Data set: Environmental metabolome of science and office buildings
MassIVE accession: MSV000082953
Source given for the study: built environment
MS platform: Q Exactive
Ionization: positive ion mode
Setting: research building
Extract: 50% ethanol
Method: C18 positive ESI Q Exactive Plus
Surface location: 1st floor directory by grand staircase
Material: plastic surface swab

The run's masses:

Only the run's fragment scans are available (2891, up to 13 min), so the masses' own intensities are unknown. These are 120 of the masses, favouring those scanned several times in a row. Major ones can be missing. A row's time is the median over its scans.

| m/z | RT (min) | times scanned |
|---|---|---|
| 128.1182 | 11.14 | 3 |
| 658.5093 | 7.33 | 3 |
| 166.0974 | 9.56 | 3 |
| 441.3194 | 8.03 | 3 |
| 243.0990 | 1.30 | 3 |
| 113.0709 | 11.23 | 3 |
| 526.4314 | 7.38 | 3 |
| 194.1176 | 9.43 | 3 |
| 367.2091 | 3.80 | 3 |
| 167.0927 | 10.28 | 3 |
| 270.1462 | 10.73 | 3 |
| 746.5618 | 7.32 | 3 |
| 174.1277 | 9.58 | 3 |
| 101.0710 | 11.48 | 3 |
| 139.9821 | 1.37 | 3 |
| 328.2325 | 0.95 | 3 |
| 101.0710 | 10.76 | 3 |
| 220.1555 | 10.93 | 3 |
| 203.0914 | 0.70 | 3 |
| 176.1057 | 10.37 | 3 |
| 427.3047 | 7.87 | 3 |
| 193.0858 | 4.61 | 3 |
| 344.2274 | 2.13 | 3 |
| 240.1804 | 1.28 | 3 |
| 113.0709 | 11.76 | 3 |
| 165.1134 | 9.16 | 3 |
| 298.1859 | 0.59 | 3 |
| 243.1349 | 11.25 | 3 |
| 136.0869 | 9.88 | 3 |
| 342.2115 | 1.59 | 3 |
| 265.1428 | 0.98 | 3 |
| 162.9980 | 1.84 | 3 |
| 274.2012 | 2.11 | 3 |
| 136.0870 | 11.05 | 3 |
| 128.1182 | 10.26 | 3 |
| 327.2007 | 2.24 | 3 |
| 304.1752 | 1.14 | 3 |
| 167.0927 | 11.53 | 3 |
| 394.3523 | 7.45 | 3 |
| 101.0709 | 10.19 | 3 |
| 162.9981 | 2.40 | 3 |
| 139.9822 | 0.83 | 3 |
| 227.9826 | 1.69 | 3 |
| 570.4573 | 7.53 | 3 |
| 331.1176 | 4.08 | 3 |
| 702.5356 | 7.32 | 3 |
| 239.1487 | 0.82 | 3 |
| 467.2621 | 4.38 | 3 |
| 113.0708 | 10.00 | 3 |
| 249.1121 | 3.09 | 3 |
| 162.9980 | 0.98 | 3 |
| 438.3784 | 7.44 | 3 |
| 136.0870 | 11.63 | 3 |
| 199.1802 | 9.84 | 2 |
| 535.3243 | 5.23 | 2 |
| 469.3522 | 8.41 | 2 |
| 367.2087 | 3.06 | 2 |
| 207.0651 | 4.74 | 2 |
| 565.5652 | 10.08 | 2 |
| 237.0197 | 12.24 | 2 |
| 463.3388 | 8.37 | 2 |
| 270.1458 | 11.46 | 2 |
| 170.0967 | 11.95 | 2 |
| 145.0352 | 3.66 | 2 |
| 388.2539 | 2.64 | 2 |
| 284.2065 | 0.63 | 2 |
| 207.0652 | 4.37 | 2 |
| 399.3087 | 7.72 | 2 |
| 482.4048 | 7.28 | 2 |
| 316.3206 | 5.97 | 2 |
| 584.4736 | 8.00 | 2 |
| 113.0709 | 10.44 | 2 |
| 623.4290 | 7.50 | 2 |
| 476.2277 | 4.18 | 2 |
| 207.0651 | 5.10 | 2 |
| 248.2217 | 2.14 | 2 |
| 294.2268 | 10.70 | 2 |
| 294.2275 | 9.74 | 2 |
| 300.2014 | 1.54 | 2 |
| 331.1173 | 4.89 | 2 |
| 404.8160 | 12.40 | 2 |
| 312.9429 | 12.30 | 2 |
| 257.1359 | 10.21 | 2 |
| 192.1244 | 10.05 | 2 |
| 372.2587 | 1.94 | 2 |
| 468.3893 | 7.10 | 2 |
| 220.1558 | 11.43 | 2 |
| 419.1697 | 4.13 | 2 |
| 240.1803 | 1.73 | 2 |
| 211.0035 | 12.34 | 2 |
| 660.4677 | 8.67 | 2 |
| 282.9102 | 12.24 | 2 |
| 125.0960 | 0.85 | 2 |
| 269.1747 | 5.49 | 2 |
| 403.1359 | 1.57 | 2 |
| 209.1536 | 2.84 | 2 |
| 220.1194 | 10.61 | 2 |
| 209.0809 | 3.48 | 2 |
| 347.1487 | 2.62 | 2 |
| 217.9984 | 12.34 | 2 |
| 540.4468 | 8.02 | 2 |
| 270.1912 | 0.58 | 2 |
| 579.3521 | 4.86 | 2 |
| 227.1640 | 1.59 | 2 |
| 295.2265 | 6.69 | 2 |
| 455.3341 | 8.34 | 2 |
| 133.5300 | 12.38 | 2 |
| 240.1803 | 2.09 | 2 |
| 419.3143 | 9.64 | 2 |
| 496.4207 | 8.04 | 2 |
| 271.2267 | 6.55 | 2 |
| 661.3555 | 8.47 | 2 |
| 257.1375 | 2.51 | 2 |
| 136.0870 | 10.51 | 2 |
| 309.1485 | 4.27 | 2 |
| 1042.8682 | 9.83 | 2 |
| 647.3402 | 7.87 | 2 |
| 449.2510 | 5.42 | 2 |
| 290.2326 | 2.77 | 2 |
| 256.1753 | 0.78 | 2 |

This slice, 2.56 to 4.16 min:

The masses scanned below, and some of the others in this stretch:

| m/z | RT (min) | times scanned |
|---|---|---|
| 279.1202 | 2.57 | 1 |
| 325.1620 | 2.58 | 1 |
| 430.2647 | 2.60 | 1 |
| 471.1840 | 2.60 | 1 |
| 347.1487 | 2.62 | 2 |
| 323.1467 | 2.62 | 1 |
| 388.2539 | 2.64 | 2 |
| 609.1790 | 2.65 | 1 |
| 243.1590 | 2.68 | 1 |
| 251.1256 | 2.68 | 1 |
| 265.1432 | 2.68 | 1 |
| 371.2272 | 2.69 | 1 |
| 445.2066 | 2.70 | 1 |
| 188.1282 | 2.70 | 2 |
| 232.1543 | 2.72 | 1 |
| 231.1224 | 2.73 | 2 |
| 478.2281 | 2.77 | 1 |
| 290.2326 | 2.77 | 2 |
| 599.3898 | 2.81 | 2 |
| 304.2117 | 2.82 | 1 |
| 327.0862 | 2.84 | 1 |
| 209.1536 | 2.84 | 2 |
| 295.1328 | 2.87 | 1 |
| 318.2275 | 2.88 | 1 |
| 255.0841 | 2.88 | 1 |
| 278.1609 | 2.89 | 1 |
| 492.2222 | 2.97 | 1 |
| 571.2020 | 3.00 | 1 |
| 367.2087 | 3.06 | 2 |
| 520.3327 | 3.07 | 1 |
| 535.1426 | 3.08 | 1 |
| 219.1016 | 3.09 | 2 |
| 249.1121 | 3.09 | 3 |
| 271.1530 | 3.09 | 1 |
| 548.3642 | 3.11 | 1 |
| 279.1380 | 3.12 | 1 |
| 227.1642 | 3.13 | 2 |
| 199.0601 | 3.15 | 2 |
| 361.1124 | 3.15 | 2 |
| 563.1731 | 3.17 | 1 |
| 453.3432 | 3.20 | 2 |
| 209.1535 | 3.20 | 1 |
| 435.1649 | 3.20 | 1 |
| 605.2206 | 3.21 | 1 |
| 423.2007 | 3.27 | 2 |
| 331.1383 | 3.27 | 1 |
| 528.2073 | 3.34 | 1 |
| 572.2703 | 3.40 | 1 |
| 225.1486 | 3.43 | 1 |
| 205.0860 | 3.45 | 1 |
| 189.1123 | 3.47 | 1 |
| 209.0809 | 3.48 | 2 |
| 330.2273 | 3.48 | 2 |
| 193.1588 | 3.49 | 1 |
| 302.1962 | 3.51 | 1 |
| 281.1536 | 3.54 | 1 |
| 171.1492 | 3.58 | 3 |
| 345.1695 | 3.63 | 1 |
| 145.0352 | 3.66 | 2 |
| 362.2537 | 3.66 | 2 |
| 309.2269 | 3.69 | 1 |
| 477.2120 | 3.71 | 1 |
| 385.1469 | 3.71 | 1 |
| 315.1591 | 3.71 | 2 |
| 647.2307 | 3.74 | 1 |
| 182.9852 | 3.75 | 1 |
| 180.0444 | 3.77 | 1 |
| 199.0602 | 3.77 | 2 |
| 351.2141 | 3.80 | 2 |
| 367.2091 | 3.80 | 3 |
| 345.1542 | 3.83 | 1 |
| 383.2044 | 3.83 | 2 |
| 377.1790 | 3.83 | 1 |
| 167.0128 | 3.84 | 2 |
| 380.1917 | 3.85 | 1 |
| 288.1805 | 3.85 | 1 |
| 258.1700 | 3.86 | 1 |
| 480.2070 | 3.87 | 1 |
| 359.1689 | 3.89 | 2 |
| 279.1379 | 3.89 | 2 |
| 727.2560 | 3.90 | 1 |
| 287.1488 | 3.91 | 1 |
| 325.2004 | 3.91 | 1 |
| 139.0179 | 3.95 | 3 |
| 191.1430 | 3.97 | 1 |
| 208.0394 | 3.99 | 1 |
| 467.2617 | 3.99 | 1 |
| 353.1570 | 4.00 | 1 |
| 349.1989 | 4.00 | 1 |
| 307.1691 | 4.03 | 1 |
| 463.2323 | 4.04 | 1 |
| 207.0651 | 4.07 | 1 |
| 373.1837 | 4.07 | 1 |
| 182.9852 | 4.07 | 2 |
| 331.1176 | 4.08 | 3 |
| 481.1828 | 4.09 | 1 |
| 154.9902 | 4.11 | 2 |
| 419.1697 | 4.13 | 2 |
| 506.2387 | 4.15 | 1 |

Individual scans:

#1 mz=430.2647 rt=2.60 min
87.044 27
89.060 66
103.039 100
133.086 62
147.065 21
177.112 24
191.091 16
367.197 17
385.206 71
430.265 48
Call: Assigned product ions: 385.206 C16H33O10+, 177.112 C8H17O4+, 133.086 C6H13O3+, 103.039 C4H7O3+, 89.060 C4H9O2+, 87.044 C4H7O2+. Likely formula C18H36O10 ([M+NH4]+, ion C18H40NO10+).
Possible structures for C18H36O10 [M+NH4]+ (probability): CCOC(=O)COCCOCCOCCOCCOCCOCCOCCO: 0.35; COC(=O)CCOCCOCCOCCOCCOCCOCCOCCO: 0.13; not listed: 0.52

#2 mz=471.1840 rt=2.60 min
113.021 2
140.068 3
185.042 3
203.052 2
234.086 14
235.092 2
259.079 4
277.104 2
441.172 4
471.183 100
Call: Peaks explained: 441.172 C19H30NaO10+, 259.079 C9H16NaO7+. Likely formula C20H32O11 ([M+Na]+, ion C20H32NaO11+). Likely class: Benzene and substituted derivatives.
Possible structures for C20H32O11 [M+Na]+ (probability): COc1cc(CCCO)cc(OC)c1OC(CO)COC1OC(CO)C(O)C(O)C1O (in silico): 0.19; COc1cc(OC(CO)COC2OC(CO)C(O)C(O)C2O)c(OC)cc1CCCO: 0.13; not listed: 0.68

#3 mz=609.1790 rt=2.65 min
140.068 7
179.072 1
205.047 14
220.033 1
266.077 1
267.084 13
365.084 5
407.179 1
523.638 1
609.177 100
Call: Assigned product ions: 267.084 C11H16NaO6+, 205.047 C9H10NaO4+. Likely formula C26H34O15 ([M+Na]+, ion C26H34NaO15+). Likely class: Tannins.
Possible structures for C26H34O15 [M+Na]+ (probability): COc1cc(C(=O)OCC2OC(OC(CO)C(O)c3cc(OC)c(O)c(OC)c3)C(O)C(O)C2O)cc(OC)c1O: 0.22; COc1cc(C(=O)OCC2OC(Oc3c(OC)cc(C(O)C(O)CO)cc3OC)C(O)C(O)C2O)cc(OC)c1O (in silico): 0.15; not listed: 0.63

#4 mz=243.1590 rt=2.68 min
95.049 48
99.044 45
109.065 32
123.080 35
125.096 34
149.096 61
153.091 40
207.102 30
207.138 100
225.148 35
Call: Fragment formulas: 207.138 C13H19O2+, 149.096 C10H13O+. Likely formula C13H22O4 ([M+H]+, ion C13H23O4+).

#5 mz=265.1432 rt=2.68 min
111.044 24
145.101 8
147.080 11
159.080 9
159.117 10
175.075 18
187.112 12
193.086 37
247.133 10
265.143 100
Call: Peaks explained: 193.086 C11H13O3+, 187.112 C13H15O+, 175.075 C11H11O2+, 111.044 C6H7O2+. The ion is C15H21O4+.

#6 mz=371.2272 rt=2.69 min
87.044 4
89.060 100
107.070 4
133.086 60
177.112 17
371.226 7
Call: Assigned product ions: 177.112 C8H17O4+, 133.086 C6H13O3+, 89.060 C4H9O2+, 87.044 C4H7O2+. Best structure, with high confidence: Octaethylene glycol, OCCOCCOCCOCCOCCOCCOCCOCCO (C16H34O9, [M+H]+). Likely class: Organooxygen compounds.
Possible structures for C16H34O9 [M+H]+ (probability): Octaethylene glycol, OCCOCCOCCOCCOCCOCCOCCOCCO: 0.92; not listed: 0.08

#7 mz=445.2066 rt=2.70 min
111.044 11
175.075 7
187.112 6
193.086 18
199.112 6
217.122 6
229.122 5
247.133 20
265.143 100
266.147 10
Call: Neutral losses: C6H12O6 (a hexose) to 265.143. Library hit: CC(C=CC1(O)C2(C)COC1(C)CC(OC1OC(CO)C(O)C(O)C1O)C2)=CC(=O)O; C21H32O10; [M+H]+. Stereochemistry is not determined. Compound class: Prenol lipids.

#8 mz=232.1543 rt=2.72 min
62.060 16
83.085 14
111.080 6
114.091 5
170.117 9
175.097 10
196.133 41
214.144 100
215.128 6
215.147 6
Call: The ion is C11H22NO4+.

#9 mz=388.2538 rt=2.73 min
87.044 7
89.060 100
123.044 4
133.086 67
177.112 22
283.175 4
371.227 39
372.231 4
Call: Elutes with scan 6, and together they fit one molecule, C16H34O9, as [M+H]+ there and [M+NH4]+ here. Best structure, with high confidence: Octaethylene glycol, OCCOCCOCCOCCOCCOCCOCCOCCO (C16H34O9, [M+NH4]+). Likely class: Organooxygen compounds.
Possible structures for C16H34O9 [M+NH4]+ (probability): Octaethylene glycol, OCCOCCOCCOCCOCCOCCOCCOCCO: 0.91; not listed: 0.09

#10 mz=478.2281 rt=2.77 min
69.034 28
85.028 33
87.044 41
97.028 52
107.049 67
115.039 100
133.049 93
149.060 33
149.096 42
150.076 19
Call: Assigned product ions: 133.049 C5H9O4+, 115.039 C5H7O3+, 107.049 C7H7O+, 97.028 C5H5O2+. [M+NH4]+ of C21H32O11; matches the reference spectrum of CC(CCc1ccc(O)cc1)OC1OC(COC2OCC(O)(CO)C2O)C(O)C(O)C1O. Isomers are not excluded. (Fatty Acyls)

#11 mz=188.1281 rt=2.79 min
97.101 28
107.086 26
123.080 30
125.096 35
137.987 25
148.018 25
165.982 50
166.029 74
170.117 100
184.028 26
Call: Assigned ions: 170.117 C9H16NO2+, 125.096 C8H13O+. The ion is C9H18NO3+.

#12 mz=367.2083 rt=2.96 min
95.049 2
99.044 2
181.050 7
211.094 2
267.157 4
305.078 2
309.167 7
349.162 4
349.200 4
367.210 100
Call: Assigned product ions: 309.167 C15H26NaO5+, 267.157 C13H24NaO4+, 211.094 C9H16NaO4+, 181.050 C9H9O4+, 99.044 C5H7O2+, 95.049 C6H7O+. Likely formula C18H32O6 ([M+Na]+, ion C18H32NaO6+).

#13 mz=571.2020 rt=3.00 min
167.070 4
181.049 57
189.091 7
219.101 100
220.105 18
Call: Peaks explained: 219.101 C13H15O3+, 189.091 C12H13O2+, 181.049 C9H9O4+. The ion is C26H35O14+.

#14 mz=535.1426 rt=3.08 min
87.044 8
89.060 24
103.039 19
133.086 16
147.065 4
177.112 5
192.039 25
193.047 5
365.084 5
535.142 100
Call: Fragment formulas: 103.039 C4H7O3+, 89.060 C4H9O2+. Likely formula C23H28O13 ([M+Na]+, ion C23H28NaO13+). Likely class: Tannins.
Possible structures for C23H28O13 [M+Na]+ (probability): COc1cc(OC2OC(COC(=O)c3cc(OC)c(O)c(OC)c3)C(O)C(O)C2O)cc(OC)c1O (in silico): 0.15; COc1cc(C(=O)OCC2OC(Oc3c(OC)cc(O)cc3OC)C(O)C(O)C2O)cc(OC)c1O: 0.03; COc1cc(C(=O)OCC2OC(Oc3cc(O)c(OC)c(OC)c3)C(O)C(O)C2O)cc(OC)c1O: 0.03; not listed: 0.79

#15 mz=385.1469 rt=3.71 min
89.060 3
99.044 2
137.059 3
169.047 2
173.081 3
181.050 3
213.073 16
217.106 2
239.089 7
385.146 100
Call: Peaks explained: 239.089 C10H16NaO5+, 213.073 C8H14NaO5+, 181.050 C9H9O4+, 173.081 C8H13O4+, 137.059 C8H9O2+, 89.060 C4H9O2+. Likely formula C16H26O9 ([M+Na]+, ion C16H26NaO9+). Likely class: Carboxylic acids and derivatives.

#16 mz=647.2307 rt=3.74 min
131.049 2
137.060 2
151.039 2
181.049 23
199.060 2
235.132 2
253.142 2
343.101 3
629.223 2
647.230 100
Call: Peaks explained: 343.101 C13H20NaO9+, 199.060 C9H11O5+, 181.049 C9H9O4+, 151.039 C8H7O3+. Likely formula C30H40O14 ([M+Na]+, ion C30H40NaO14+).
Possible structures for C30H40O14 [M+Na]+ (probability): COc1cc(C(=O)OCC2OC(OC3CC4(C)COC(C)(C3)C4(O)C=CC(C)=CC(=O)O)C(O)C(O)C2O)cc(OC)c1O: 0.40; not listed: 0.60

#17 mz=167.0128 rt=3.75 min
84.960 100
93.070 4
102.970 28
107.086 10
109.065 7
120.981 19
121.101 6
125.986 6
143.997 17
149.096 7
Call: Likely inorganic or metal-containing ion.

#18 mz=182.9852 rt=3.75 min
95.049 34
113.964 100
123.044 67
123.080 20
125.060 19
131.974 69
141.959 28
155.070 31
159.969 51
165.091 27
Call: Probably not a sample metabolite as such: iron adduct ion, FeC5H7N2O2+.

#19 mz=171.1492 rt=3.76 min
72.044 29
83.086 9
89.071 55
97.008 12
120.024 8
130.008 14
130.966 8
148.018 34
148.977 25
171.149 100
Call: Peaks explained: 89.071 C3H9N2O+, 72.044 C3H6NO+. [M+H]+ of C9H18N2O; a weak lead is 3-Cyclohexyl-1,1-dimethylurea, CN(C)C(=O)NC1CCCCC1 or something close to it.

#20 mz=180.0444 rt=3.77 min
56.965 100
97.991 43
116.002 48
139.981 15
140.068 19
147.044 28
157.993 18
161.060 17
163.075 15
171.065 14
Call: No annotation.

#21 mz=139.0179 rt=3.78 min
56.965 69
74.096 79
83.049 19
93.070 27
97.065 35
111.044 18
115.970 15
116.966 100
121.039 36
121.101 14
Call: No annotation.

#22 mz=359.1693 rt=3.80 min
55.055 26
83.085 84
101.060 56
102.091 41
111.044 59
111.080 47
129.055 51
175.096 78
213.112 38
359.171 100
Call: Mass differences fit C6H10O4 to 213.112. Assigned ions: 175.096 C8H15O4+, 111.044 C6H7O2+, 83.085 C6H11+. Ion formula probably C17H27O8+.

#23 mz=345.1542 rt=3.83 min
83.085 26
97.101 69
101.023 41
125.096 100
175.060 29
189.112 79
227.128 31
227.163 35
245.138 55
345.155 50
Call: Assigned ions: 245.138 C12H21O5+, 227.163 C13H23O3+, 189.112 C9H17O4+, 125.096 C8H13O+, 101.023 C4H5O3+, 97.101 C7H13+. The ion is C16H25O8+. Likely class: Carboxylic acids and derivatives.

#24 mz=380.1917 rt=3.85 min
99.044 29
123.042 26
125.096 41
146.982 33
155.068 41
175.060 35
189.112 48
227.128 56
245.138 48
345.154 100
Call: Mass differences fit H2O + NH3 to 345.154. Assigned product ions: 345.154 C16H25O8+, 245.138 C12H21O5+, 227.128 C12H19O4+, 189.112 C9H17O4+. Ion formula probably C16H30NO9+.

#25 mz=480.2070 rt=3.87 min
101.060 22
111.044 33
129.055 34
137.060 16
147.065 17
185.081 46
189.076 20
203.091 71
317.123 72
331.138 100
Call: Fragment formulas: 331.138 C15H23O8+, 317.123 C14H21O8+. Likely formula C20H30O12 ([M+NH4]+, ion C20H34NO12+). Likely class: Glycerolipids.

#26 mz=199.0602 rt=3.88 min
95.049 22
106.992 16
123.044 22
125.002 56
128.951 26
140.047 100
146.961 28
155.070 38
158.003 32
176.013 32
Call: Mass differences fit CO2 to 155.070. Assigned ions: 155.070 C8H11O3+, 123.044 C7H7O2+, 95.049 C6H7O+. Likely formula C9H10O5 ([M+H]+, ion C9H11O5+).

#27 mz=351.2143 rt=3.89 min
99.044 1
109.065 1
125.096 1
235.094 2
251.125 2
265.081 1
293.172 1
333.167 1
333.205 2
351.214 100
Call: Mass differences fit H2O to 333.205. Peaks explained: 251.125 C12H20NaO4+, 235.094 C11H16NaO4+, 109.065 C7H9O+, 99.044 C5H7O2+. Ion formula probably C18H32NaO5+.

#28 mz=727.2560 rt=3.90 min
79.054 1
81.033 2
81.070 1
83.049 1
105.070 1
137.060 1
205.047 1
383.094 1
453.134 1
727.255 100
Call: Fragment formulas: 383.094 C15H20NaO10+, 83.049 C5H7O+, 81.033 C5H5O+. Likely formula C35H44O15 ([M+Na]+, ion C35H44NaO15+).

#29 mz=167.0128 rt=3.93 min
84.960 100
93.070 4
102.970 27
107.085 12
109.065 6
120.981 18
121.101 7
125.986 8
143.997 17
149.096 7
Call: Likely inorganic or metal-containing ion.

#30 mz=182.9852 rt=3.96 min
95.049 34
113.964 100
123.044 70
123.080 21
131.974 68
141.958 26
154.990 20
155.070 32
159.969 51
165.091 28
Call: Probably not a sample metabolite as such: iron adduct ion, FeC5H7N2O2+.

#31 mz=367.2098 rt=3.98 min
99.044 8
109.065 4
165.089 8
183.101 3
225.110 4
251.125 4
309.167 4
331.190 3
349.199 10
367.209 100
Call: Mass differences fit H2O to 349.199. Ion formula probably C20H31O6+. This scan alone may not settle the call.

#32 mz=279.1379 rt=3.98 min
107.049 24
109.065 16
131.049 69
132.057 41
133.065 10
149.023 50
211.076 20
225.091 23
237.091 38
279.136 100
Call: Mass differences fit C3H6 to 237.091, C5H8 to 211.076. Assigned product ions: 237.091 C16H13O2+, 131.049 C9H7O+. Ion formula probably C19H19O2+. Possibly formed in the source.

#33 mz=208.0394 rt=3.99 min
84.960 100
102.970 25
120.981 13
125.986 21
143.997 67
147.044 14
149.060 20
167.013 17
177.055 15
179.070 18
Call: Not annotated.

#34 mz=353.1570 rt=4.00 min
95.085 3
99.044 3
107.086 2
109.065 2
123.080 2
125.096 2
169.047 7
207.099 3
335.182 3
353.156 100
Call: Mass differences fit C6H10O4 to 207.099. Ion formula probably C16H26NaO7+. Another ion of the same compound would help confirm this.

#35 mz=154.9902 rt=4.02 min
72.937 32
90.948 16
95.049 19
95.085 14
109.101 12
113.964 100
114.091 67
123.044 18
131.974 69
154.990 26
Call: Probably not a sample metabolite as such: iron adduct ion, FeC4H7N2O+.

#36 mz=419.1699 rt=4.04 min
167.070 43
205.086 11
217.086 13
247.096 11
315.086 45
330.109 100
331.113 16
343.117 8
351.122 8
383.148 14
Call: Mass differences fit 2 H2O to 383.148. Fragment formulas: 315.086 C17H15O6+, 167.070 C9H11O3+. [M+H]+ of C22H26O8; probably syringaresinol, COc1cc(C2OCC3C(c4cc(OC)c(O)c(OC)c4)OCC23)cc(OC)c1O or a near isomer.
Possible structures for C22H26O8 [M+H]+ (probability): syringaresinol, COc1cc(C2OCC3C(c4cc(OC)c(O)c(OC)c4)OCC23)cc(OC)c1O: 0.34; not listed: 0.66

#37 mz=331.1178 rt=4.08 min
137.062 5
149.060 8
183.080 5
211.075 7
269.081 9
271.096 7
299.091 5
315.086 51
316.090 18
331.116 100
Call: Mass differences fit CH4O to 299.091, C2H4O2 to 271.096. Fragment formulas: 315.086 C17H15O6+, 269.081 C16H13O4+, 149.060 C9H9O2+. Likely formula C18H18O6 ([M+H]+, ion C18H19O6+).

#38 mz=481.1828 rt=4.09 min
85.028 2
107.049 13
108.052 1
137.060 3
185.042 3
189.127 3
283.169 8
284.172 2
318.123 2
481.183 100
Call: Likely formula C25H30O8 ([M+Na]+, ion C25H30NaO8+).

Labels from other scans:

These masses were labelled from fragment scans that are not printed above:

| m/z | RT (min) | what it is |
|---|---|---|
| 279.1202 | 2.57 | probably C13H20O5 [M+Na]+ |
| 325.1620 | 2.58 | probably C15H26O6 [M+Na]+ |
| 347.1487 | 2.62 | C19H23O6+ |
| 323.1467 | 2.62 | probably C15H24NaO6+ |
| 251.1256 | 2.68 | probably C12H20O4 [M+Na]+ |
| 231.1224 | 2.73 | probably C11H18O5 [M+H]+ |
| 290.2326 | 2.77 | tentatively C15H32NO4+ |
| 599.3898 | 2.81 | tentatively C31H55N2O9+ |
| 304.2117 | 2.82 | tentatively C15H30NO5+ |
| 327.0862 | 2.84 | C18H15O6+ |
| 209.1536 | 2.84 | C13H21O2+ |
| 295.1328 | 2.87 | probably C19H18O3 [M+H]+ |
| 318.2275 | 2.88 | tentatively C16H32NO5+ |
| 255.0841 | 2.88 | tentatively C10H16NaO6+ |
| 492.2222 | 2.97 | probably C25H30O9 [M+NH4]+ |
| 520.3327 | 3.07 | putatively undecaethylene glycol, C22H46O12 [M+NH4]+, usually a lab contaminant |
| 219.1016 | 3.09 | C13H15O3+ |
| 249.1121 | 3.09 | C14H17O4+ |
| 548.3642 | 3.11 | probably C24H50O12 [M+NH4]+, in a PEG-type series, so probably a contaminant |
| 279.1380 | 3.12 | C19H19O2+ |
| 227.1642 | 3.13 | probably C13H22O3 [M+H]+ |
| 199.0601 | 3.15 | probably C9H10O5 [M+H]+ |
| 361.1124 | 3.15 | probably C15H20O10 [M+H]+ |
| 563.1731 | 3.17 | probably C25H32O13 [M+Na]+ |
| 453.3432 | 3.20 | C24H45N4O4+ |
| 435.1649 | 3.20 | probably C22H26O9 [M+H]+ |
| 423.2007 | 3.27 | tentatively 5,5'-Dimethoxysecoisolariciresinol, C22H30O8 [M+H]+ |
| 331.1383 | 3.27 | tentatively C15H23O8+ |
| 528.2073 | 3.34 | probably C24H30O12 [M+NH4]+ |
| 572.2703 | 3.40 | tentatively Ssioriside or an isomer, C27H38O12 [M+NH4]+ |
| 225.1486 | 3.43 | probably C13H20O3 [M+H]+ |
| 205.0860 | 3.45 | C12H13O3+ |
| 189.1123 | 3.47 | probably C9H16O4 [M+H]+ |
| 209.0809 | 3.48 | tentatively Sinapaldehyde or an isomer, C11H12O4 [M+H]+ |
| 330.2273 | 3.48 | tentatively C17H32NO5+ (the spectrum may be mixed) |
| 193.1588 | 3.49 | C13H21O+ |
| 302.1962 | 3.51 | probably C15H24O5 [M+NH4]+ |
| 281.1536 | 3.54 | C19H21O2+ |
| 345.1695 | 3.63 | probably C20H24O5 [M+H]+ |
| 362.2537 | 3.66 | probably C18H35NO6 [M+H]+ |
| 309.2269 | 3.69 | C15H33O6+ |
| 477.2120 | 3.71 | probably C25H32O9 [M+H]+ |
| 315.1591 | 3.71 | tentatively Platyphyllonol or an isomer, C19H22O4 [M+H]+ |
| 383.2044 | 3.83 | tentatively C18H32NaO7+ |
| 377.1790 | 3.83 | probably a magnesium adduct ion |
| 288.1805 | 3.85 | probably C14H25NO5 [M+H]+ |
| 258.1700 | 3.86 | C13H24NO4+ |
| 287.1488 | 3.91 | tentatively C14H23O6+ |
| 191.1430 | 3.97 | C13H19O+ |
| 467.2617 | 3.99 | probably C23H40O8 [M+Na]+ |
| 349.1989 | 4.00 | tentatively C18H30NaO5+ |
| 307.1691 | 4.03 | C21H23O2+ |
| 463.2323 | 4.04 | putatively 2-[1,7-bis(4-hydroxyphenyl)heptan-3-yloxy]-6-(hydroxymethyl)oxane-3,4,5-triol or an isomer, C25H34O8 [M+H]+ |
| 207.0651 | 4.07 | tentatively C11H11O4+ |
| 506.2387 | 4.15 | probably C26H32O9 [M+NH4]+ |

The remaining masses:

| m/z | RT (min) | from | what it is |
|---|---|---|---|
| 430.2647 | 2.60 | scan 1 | probably C18H36O10 [M+NH4]+ |
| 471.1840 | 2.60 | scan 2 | probably C20H32O11 [M+Na]+ |
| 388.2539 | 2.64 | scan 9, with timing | probably [M+NH4]+ of the molecule that gives 371.2272 (Octaethylene glycol), usually a lab contaminant |
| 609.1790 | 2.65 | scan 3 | probably C26H34O15 [M+Na]+ |
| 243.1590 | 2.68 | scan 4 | probably C13H22O4 [M+H]+ |
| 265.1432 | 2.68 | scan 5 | C15H21O4+ |
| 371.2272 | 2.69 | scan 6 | Octaethylene glycol, C16H34O9 [M+H]+, usually a lab contaminant |
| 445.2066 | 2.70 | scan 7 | putatively CC(C=CC1(O)C2(C)COC1(C)CC(OC1OC(CO)C(O)C(O)C1O)C2)=CC(=O)O or an isomer, C21H32O10 [M+H]+ |
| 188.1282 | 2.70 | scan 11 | C9H18NO3+ |
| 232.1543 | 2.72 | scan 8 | C11H22NO4+ |
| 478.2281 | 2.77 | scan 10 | putatively CC(CCc1ccc(O)cc1)OC1OC(COC2OCC(O)(CO)C2O)C(O)C(O)C1O or an isomer, C21H32O11 [M+NH4]+ |
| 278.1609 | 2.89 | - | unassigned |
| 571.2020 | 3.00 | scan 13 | C26H35O14+ |
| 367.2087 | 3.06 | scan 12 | probably C18H32O6 [M+Na]+ |
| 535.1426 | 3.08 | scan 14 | probably C23H28O13 [M+Na]+ |
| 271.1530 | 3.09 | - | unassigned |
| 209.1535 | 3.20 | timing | probably [M+H-H2O]+ of the molecule that gives 227.1642 (C13H22O3) |
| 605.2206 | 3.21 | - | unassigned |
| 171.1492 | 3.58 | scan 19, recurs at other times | tentatively 3-Cyclohexyl-1,1-dimethylurea or an isomer, C9H18N2O [M+H]+ (perhaps background, or a peak's tail) |
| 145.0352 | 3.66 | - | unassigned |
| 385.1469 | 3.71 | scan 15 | probably C16H26O9 [M+Na]+ |
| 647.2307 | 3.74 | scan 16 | probably C30H40O14 [M+Na]+ |
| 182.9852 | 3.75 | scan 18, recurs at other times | probably an iron adduct ion (perhaps background, or a peak's tail) |
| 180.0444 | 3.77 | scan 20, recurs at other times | unassigned (perhaps background, or a peak's tail) |
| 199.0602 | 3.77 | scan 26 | probably C9H10O5 [M+H]+ |
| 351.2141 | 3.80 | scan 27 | tentatively C18H32NaO5+ |
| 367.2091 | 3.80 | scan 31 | tentatively C20H31O6+ |
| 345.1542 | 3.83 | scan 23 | C16H25O8+ |
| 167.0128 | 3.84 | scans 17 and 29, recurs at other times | probably an inorganic or metal-containing ion (perhaps background, or a peak's tail) |
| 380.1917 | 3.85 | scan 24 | tentatively C16H30NO9+ |
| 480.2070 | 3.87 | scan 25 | probably C20H30O12 [M+NH4]+ |
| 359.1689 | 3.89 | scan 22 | tentatively C17H27O8+ |
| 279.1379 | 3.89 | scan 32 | tentatively C19H19O2+ |
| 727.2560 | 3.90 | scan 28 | probably C35H44O15 [M+Na]+ |
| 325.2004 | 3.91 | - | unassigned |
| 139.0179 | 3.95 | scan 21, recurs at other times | unassigned (perhaps background, or a peak's tail) |
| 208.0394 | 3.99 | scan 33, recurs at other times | unassigned (perhaps background, or a peak's tail) |
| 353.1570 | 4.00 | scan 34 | tentatively C16H26NaO7+ |
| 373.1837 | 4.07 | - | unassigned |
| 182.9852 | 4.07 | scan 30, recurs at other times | probably an iron adduct ion (perhaps background, or a peak's tail) |
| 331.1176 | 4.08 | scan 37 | probably C18H18O6 [M+H]+ |
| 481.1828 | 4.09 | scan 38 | probably C25H30O8 [M+Na]+ |
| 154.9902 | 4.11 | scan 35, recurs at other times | probably an iron adduct ion (perhaps background, or a peak's tail) |
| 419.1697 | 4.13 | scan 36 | likely syringaresinol or an isomer, C22H26O8 [M+H]+ |

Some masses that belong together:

- At 2.69 min, 2 masses probably come from one molecule, Octaethylene glycol (C16H34O9), usually a lab contaminant: 371.2272 [M+H]+ and 388.2539 [M+NH4]+.
- At 3.13 min, 2 masses probably come from one molecule, C13H22O3: 227.1642 [M+H]+ and 209.1535 [M+H-H2O]+.